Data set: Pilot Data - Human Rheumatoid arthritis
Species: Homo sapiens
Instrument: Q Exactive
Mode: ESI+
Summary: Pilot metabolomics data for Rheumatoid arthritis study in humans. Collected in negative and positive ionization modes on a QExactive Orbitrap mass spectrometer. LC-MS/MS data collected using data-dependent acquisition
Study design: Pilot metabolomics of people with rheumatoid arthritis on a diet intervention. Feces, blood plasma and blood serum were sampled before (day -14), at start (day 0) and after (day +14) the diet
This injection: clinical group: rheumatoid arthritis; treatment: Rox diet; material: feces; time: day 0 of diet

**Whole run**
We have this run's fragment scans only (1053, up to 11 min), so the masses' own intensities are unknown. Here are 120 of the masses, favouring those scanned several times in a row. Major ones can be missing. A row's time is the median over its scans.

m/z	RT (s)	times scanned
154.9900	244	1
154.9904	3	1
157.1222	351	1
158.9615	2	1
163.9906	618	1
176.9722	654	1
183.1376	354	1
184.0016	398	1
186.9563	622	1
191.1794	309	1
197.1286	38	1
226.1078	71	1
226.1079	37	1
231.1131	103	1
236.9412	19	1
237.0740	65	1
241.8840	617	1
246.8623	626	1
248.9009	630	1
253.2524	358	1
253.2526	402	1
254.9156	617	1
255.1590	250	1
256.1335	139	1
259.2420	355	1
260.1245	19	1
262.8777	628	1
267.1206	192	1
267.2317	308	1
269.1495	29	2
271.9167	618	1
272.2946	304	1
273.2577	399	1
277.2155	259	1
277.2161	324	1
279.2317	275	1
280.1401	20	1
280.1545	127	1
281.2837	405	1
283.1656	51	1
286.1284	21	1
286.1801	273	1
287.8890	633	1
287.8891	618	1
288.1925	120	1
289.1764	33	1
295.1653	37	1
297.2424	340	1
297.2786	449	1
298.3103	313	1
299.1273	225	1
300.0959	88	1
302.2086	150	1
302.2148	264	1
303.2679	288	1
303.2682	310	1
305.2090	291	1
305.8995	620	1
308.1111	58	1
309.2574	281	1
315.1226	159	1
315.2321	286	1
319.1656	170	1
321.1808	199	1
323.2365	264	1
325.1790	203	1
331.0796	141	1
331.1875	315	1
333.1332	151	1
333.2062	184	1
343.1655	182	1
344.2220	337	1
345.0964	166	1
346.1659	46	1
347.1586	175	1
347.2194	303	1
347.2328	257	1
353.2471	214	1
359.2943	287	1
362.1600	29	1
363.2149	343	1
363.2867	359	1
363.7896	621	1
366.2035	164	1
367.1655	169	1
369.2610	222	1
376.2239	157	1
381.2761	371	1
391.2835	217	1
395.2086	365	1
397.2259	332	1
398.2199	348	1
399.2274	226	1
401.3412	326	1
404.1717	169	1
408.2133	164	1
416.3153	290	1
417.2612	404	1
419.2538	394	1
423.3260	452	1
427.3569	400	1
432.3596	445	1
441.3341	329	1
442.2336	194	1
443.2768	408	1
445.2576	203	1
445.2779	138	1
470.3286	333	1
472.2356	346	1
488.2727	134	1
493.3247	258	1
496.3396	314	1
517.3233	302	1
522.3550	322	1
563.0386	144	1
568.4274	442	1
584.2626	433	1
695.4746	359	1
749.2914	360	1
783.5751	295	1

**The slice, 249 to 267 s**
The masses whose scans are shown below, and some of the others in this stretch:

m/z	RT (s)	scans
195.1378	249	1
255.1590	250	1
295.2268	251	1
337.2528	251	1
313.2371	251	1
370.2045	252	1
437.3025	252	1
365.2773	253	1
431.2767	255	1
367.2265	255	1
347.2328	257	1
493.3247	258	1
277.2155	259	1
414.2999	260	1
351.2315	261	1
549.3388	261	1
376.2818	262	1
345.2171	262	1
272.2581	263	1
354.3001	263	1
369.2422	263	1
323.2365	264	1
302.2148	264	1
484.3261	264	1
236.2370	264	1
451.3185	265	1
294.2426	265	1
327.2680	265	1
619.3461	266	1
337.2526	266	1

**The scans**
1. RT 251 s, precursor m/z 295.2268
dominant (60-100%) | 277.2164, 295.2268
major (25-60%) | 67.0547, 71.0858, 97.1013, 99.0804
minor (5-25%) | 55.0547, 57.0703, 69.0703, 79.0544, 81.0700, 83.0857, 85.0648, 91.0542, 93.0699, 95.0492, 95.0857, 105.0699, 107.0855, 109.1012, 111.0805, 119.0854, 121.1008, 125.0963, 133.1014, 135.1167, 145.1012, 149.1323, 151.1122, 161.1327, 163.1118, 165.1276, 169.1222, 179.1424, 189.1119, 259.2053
Composition C18H31O3+; not identified further. Confidence 1.00.
Annotated peaks:
55.0547 = C4H7+
57.0703 = C4H9+
67.0547 = C5H7+
69.0703 = C5H9+
71.0858 = C5H11+
79.0544 = C6H7+
81.0700 = C6H9+
83.0857 = C6H11+
85.0648 = C5H9O+
91.0542 = C7H7+
93.0699 = C7H9+
95.0492 = C6H7O+
95.0857 = C7H11+
97.1013 = C7H13+
99.0804 = C6H11O+
105.0699 = C8H9+
107.0855 = C8H11+
109.1012 = C8H13+
111.0805 = C7H11O+
119.0854 = C9H11+
121.1008 = C9H13+
125.0963 = C8H13O+
133.1014 = C10H13+
135.1167 = C10H15+
145.1012 = C11H13+
149.1323 = C11H17+
151.1122 = C10H15O+
161.1327 = C12H17+
163.1118 = C11H15O+
165.1276 = C11H17O+
169.1222 = C10H17O2+
179.1424 = C12H19O+
259.2053 = C18H27O+
277.2164 = C18H29O2+
295.2268 = precursor

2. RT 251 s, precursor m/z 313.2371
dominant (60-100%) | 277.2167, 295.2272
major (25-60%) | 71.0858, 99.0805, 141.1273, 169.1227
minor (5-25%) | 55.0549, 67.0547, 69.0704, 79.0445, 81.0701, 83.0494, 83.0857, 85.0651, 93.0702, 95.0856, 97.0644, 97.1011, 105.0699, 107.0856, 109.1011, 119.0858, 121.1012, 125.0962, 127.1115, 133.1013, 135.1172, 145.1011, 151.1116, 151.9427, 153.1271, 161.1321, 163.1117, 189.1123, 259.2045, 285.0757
Composition C18H33O4+; not identified further. Confidence 1.00.
Annotated peaks:
55.0549 = C4H7+
67.0547 = C5H7+
69.0704 = C5H9+
71.0858 = C5H11+
81.0701 = C6H9+
83.0494 = C5H7O+
83.0857 = C6H11+
85.0651 = C5H9O+
93.0702 = C7H9+
95.0856 = C7H11+
97.0644 = C6H9O+
97.1011 = C7H13+
99.0805 = C6H11O+
105.0699 = C8H9+
107.0856 = C8H11+
109.1011 = C8H13+
119.0858 = C9H11+
121.1012 = C9H13+
125.0962 = C8H13O+
127.1115 = C8H15O+
133.1013 = C10H13+
135.1172 = C10H15+
141.1273 = C9H17O+
145.1011 = C11H13+
151.1116 = C10H15O+
153.1271 = C10H17O+
161.1321 = C12H17+
163.1117 = C11H15O+
169.1227 = C10H17O2+
189.1123 = C9H17O4+
277.2167 = C18H29O2+
295.2272 = C18H31O3+

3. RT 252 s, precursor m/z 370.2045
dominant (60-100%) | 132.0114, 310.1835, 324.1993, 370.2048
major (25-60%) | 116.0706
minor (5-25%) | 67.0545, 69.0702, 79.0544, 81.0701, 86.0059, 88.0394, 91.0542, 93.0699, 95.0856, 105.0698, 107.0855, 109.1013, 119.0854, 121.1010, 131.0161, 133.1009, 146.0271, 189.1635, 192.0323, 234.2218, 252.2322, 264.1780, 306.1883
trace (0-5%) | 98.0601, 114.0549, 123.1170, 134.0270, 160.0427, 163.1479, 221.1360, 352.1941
C19H32NO4S+; most likely C19H31NO4S as [M+H]+. No structure assigned. Confidence 0.88. Class: Carboxylic acids and derivatives.
Annotated peaks:
67.0545 = C5H7+
69.0702 = C5H9+
79.0544 = C6H7+
81.0701 = C6H9+
86.0059 = C3H4NS+
88.0394 = C3H6NO2+
91.0542 = C7H7+
93.0699 = C7H9+
95.0856 = C7H11+
98.0601 = C5H8NO+
105.0698 = C8H9+
107.0855 = C8H11+
109.1013 = C8H13+
114.0549 = C5H8NO2+
116.0706 = C5H10NO2+
119.0854 = C9H11+
121.1010 = C9H13+
123.1170 = C9H15+
131.0161 = C5H7O2S+
132.0114 = C4H6NO2S+
133.1009 = C10H13+
134.0270 = C4H8NO2S+
146.0271 = C5H8NO2S+
189.1635 = C14H21+
192.0323 = C6H10NO4S+
234.2218 = C16H28N+
252.2322 = C16H30NO+
264.1780 = C16H26NS+
306.1883 = C18H28NOS+
310.1835 = C17H28NO2S+
324.1993 = C18H30NO2S+
352.1941 = C19H30NO3S+
370.2048 = precursor

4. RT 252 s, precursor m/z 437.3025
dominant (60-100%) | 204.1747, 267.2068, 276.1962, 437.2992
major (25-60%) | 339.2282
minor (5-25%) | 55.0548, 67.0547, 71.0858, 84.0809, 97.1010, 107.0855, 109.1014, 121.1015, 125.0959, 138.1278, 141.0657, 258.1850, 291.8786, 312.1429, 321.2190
Ion formula probably C24H41N2O5+. Confidence 0.64.
Annotated peaks:
55.0548 = C4H7+
67.0547 = C5H7+
71.0858 = C5H11+
84.0809 = C5H10N+
97.1010 = C7H13+
107.0855 = C8H11+
109.1014 = C8H13+
121.1015 = C9H13+
125.0959 = C8H13O+
138.1278 = C9H16N+
141.0657 = C6H9N2O2+
204.1747 = C14H22N+
258.1850 = C17H24NO+
267.2068 = C15H27N2O2+
276.1962 = C17H26NO2+
339.2282 = C18H31N2O4+
437.2992 = precursor

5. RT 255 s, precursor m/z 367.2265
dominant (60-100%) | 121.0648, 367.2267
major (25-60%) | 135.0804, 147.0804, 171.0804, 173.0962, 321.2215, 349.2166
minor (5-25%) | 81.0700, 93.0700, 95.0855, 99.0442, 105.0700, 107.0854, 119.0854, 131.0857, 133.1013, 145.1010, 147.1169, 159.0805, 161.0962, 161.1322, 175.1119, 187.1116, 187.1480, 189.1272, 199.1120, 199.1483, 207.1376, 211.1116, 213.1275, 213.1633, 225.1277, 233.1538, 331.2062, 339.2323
Composition C24H31O3+; not identified further. Confidence 1.00. Class: Steroids and steroid derivatives.
Annotated peaks:
81.0700 = C6H9+
93.0700 = C7H9+
95.0855 = C7H11+
99.0442 = C5H7O2+
105.0700 = C8H9+
107.0854 = C8H11+
119.0854 = C9H11+
121.0648 = C8H9O+
131.0857 = C10H11+
133.1013 = C10H13+
135.0804 = C9H11O+
145.1010 = C11H13+
147.0804 = C10H11O+
147.1169 = C11H15+
159.0805 = C11H11O+
161.0962 = C11H13O+
161.1322 = C12H17+
171.0804 = C12H11O+
173.0962 = C12H13O+
175.1119 = C12H15O+
187.1116 = C13H15O+
187.1480 = C14H19+
189.1272 = C13H17O+
199.1120 = C14H15O+
199.1483 = C15H19+
207.1376 = C13H19O2+
211.1116 = C15H15O+
213.1275 = C15H17O+
213.1633 = C16H21+
225.1277 = C16H17O+
233.1538 = C15H21O2+
321.2215 = C23H29O+
331.2062 = C24H27O+
339.2323 = C23H31O2+
349.2166 = C24H29O2+
367.2267 = precursor

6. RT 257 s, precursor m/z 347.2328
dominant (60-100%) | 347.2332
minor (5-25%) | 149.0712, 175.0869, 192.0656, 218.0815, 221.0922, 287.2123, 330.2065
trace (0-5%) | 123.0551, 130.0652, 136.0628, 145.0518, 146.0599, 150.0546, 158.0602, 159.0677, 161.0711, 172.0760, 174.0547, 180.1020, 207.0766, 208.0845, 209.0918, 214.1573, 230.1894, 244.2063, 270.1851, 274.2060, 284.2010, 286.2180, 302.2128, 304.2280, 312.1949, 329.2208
C20H31N2O3+; most likely C20H30N2O3 as [M+H]+. No structure assigned. Confidence 0.90.
Annotated peaks:
123.0551 = C6H7N2O+
130.0652 = C9H8N+
136.0628 = C7H8N2O+•
146.0599 = C9H8NO+
149.0712 = C8H9N2O+
150.0546 = C8H8NO2+
158.0602 = C10H8NO+
159.0677 = C10H9NO+•
161.0711 = C9H9N2O+
172.0760 = C11H10NO+
174.0547 = C10H8NO2+
175.0869 = C10H11N2O+
180.1020 = C10H14NO2+
192.0656 = C10H10NO3+
207.0766 = C10H11N2O3+
208.0845 = C10H12N2O3+•
209.0918 = C10H13N2O3+
218.0815 = C12H12NO3+
221.0922 = C11H13N2O3+
244.2063 = C17H26N+
270.1851 = C18H24NO+
284.2010 = C19H26NO+
287.2123 = C18H27N2O+
304.2280 = C19H30NO2+
312.1949 = C20H26NO2+
330.2065 = C20H28NO3+
347.2332 = precursor

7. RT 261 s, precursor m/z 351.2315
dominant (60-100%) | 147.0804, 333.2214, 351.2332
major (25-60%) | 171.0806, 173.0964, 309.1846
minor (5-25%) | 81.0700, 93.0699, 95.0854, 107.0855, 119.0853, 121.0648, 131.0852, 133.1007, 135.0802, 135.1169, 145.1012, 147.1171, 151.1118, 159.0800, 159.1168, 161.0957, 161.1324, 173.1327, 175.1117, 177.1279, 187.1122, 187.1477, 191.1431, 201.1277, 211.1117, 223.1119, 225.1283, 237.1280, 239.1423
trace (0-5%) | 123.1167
Composition C24H31O2+; not identified further. Confidence 0.98.
Annotated peaks:
81.0700 = C6H9+
93.0699 = C7H9+
95.0854 = C7H11+
107.0855 = C8H11+
119.0853 = C9H11+
121.0648 = C8H9O+
123.1167 = C9H15+
131.0852 = C10H11+
133.1007 = C10H13+
135.0802 = C9H11O+
135.1169 = C10H15+
145.1012 = C11H13+
147.0804 = C10H11O+
147.1171 = C11H15+
151.1118 = C10H15O+
159.0800 = C11H11O+
159.1168 = C12H15+
161.0957 = C11H13O+
161.1324 = C12H17+
171.0806 = C12H11O+
173.0964 = C12H13O+
173.1327 = C13H17+
175.1117 = C12H15O+
177.1279 = C12H17O+
187.1122 = C13H15O+
187.1477 = C14H19+
191.1431 = C13H19O+
201.1277 = C14H17O+
211.1117 = C15H15O+
223.1119 = C16H15O+
225.1283 = C16H17O+
237.1280 = C17H17O+
239.1423 = C17H19O+
309.1846 = C21H25O2+
333.2214 = C24H29O+
351.2332 = precursor

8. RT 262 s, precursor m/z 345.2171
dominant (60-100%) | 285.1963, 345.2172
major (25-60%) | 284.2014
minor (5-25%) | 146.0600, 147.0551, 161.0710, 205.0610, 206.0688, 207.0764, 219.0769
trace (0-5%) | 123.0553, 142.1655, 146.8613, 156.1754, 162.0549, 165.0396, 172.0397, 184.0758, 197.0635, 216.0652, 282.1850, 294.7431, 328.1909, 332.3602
C20H29N2O3+; most likely C20H28N2O3 as [M+H]+. No structure assigned. Confidence 0.85.
Annotated peaks:
146.0600 = C9H8NO+
147.0551 = C8H7N2O+
161.0710 = C9H9N2O+
172.0397 = C10H6NO2+
205.0610 = C10H9N2O3+
206.0688 = C10H10N2O3+•
207.0764 = C10H11N2O3+
219.0769 = C11H11N2O3+
284.2014 = C19H26NO+
285.1963 = C18H25N2O+
345.2172 = precursor

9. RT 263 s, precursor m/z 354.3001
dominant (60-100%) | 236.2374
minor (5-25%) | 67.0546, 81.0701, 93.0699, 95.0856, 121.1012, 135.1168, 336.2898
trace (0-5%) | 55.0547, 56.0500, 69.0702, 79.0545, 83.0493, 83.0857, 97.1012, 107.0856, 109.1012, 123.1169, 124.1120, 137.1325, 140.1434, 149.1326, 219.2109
C21H40NO3+; most likely C21H39NO3 as [M+H]+. No structure assigned. Confidence 0.90.
Annotated peaks:
67.0546 = C5H7+
81.0701 = C6H9+
93.0699 = C7H9+
95.0856 = C7H11+
107.0856 = C8H11+
109.1012 = C8H13+
121.1012 = C9H13+
123.1169 = C9H15+
135.1168 = C10H15+
137.1325 = C10H17+
140.1434 = C9H18N+
149.1326 = C11H17+
236.2374 = C16H30N+
336.2898 = C21H38NO2+

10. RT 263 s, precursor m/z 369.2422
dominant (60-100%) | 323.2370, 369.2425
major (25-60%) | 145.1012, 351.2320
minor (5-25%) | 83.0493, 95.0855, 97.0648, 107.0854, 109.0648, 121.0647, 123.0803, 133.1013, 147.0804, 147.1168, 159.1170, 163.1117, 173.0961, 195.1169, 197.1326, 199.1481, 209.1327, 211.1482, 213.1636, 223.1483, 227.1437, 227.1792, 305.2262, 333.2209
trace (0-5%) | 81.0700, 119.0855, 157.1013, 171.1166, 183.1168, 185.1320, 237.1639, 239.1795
Composition C24H33O3+; not identified further. Confidence 1.00.
Structure candidates for C24H34O4 [M+H-H2O]+, most likely first:
3,12-Dioxochol-4-en-24-oic Acid, CC(CCC(=O)O)C1CCC2C3CCC4=CC(=O)CCC4(C)C3CC(=O)C12C, p=17%
something else, p=83%
Annotated peaks:
81.0700 = C6H9+
83.0493 = C5H7O+
95.0855 = C7H11+
97.0648 = C6H9O+
107.0854 = C8H11+
109.0648 = C7H9O+
119.0855 = C9H11+
121.0647 = C8H9O+
123.0803 = C8H11O+
133.1013 = C10H13+
145.1012 = C11H13+
147.0804 = C10H11O+
147.1168 = C11H15+
157.1013 = C12H13+
159.1170 = C12H15+
163.1117 = C11H15O+
171.1166 = C13H15+
173.0961 = C12H13O+
183.1168 = C14H15+
185.1320 = C14H17+
195.1169 = C15H15+
197.1326 = C15H17+
199.1481 = C15H19+
209.1327 = C16H17+
211.1482 = C16H19+
213.1636 = C16H21+
223.1483 = C17H19+
227.1437 = C16H19O+
227.1792 = C17H23+
237.1639 = C18H21+
239.1795 = C18H23+
305.2262 = C23H29+
323.2370 = C23H31O+
333.2209 = C24H29O+
351.2320 = C24H31O2+
369.2425 = precursor

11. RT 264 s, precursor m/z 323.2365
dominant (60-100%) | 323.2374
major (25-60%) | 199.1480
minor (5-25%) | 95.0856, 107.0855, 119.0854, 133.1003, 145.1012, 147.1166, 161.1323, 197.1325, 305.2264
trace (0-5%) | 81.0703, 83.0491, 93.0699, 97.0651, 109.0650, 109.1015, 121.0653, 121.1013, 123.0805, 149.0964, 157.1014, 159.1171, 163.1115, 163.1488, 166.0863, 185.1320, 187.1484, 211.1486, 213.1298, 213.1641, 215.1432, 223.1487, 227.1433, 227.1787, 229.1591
Ion formula probably C23H31O+. Confidence 0.90.
Annotated peaks:
81.0703 = C6H9+
83.0491 = C5H7O+
93.0699 = C7H9+
95.0856 = C7H11+
97.0651 = C6H9O+
107.0855 = C8H11+
109.0650 = C7H9O+
109.1015 = C8H13+
119.0854 = C9H11+
121.0653 = C8H9O+
121.1013 = C9H13+
123.0805 = C8H11O+
133.1003 = C10H13+
145.1012 = C11H13+
147.1166 = C11H15+
149.0964 = C10H13O+
157.1014 = C12H13+
159.1171 = C12H15+
161.1323 = C12H17+
163.1115 = C11H15O+
163.1488 = C12H19+
185.1320 = C14H17+
187.1484 = C14H19+
197.1325 = C15H17+
199.1480 = C15H19+
211.1486 = C16H19+
213.1641 = C16H21+
215.1432 = C15H19O+
223.1487 = C17H19+
227.1433 = C16H19O+
227.1787 = C17H23+
229.1591 = C16H21O+
305.2264 = C23H29+
323.2374 = precursor

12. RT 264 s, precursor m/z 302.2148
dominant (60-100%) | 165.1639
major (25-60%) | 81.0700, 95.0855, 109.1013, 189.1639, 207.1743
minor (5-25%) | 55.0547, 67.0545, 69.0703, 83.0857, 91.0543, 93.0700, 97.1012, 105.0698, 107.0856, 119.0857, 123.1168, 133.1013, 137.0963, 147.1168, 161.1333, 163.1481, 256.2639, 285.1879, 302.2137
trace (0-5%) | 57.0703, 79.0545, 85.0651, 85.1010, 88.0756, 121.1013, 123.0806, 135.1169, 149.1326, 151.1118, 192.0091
Ion formula probably C16H32NO2S+. Confidence 0.81.
Annotated peaks:
55.0547 = C4H7+
67.0545 = C5H7+
69.0703 = C5H9+
79.0545 = C6H7+
81.0700 = C6H9+
83.0857 = C6H11+
91.0543 = C7H7+
93.0700 = C7H9+
95.0855 = C7H11+
97.1012 = C7H13+
105.0698 = C8H9+
107.0856 = C8H11+
109.1013 = C8H13+
119.0857 = C9H11+
121.1013 = C9H13+
123.1168 = C9H15+
133.1013 = C10H13+
137.0963 = C9H13O+
147.1168 = C11H15+
149.1326 = C11H17+
161.1333 = C12H17+
163.1481 = C12H19+
165.1639 = C12H21+
189.1639 = C14H21+
207.1743 = C14H23O+
285.1879 = C16H29O2S+
302.2137 = precursor

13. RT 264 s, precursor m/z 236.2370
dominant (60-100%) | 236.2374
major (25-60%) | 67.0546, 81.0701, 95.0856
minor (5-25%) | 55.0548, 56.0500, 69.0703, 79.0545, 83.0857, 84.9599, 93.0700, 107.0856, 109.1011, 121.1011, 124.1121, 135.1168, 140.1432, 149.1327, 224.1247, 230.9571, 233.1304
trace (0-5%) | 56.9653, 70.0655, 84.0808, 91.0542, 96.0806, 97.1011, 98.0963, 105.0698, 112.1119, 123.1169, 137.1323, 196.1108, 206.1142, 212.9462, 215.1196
Composition C16H30N+; not identified further. Confidence 0.99.
Annotated peaks:
55.0548 = C4H7+
56.0500 = C3H6N+
67.0546 = C5H7+
69.0703 = C5H9+
70.0655 = C4H8N+
79.0545 = C6H7+
81.0701 = C6H9+
83.0857 = C6H11+
84.0808 = C5H10N+
91.0542 = C7H7+
93.0700 = C7H9+
95.0856 = C7H11+
96.0806 = C6H10N+
97.1011 = C7H13+
98.0963 = C6H12N+
105.0698 = C8H9+
107.0856 = C8H11+
109.1011 = C8H13+
112.1119 = C7H14N+
121.1011 = C9H13+
123.1169 = C9H15+
124.1121 = C8H14N+
135.1168 = C10H15+
137.1323 = C10H17+
140.1432 = C9H18N+
149.1327 = C11H17+
236.2374 = precursor

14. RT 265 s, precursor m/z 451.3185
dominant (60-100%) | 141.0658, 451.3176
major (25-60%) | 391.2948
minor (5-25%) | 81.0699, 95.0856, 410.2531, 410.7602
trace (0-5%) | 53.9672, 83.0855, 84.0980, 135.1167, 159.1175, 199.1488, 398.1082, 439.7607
Low-mass fragments fit 141.0658 C6H9N2O2+, 95.0856 C7H11+, 81.0699 C6H9+. No confident formula. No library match.

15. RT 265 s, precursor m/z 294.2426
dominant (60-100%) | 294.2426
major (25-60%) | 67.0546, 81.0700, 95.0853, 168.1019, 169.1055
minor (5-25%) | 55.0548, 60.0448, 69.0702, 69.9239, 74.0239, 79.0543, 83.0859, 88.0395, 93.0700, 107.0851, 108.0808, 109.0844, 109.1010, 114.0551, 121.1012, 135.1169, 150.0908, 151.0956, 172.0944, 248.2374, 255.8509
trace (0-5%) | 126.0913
Composition C18H32NO2+; not identified further. Confidence 0.99.
Annotated peaks:
55.0548 = C4H7+
60.0448 = C2H6NO+
67.0546 = C5H7+
69.0702 = C5H9+
74.0239 = C2H4NO2+
79.0543 = C6H7+
81.0700 = C6H9+
83.0859 = C6H11+
88.0395 = C3H6NO2+
93.0700 = C7H9+
95.0853 = C7H11+
107.0851 = C8H11+
108.0808 = C7H10N+
109.1010 = C8H13+
114.0551 = C5H8NO2+
121.1012 = C9H13+
126.0913 = C7H12NO+
135.1169 = C10H15+
150.0908 = C9H12NO+
168.1019 = C9H14NO2+
248.2374 = C17H30N+
294.2426 = precursor

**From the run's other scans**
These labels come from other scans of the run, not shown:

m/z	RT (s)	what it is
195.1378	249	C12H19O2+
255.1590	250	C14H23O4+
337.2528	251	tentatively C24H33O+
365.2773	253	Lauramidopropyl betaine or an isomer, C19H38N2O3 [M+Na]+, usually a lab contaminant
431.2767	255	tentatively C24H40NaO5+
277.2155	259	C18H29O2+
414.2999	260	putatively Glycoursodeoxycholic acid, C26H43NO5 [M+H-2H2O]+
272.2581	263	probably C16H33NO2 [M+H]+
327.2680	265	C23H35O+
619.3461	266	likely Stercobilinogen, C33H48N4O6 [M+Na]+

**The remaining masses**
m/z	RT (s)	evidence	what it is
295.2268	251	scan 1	C18H31O3+
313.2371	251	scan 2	C18H33O4+
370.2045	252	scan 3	probably C19H31NO4S [M+H]+
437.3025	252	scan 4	tentatively C24H41N2O5+
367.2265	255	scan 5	C24H31O3+
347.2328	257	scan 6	probably C20H30N2O3 [M+H]+
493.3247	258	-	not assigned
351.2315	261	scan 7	C24H31O2+
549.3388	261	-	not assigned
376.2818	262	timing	probably [M+Na]+ of the molecule that gives 354.3001 (C21H39NO3)
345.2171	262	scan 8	probably C20H28N2O3 [M+H]+
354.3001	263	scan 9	probably C21H39NO3 [M+H]+
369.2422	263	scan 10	C24H33O3+
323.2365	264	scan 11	tentatively C23H31O+
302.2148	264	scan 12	tentatively C16H32NO2S+
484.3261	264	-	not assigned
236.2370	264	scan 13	C16H30N+
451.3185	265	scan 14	not assigned
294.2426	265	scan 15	C18H32NO2+
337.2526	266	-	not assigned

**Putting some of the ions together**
- At 263 s, 2 masses probably come from one molecule, C21H39NO3: 354.3001 [M+H]+ and 376.2818 [M+Na]+.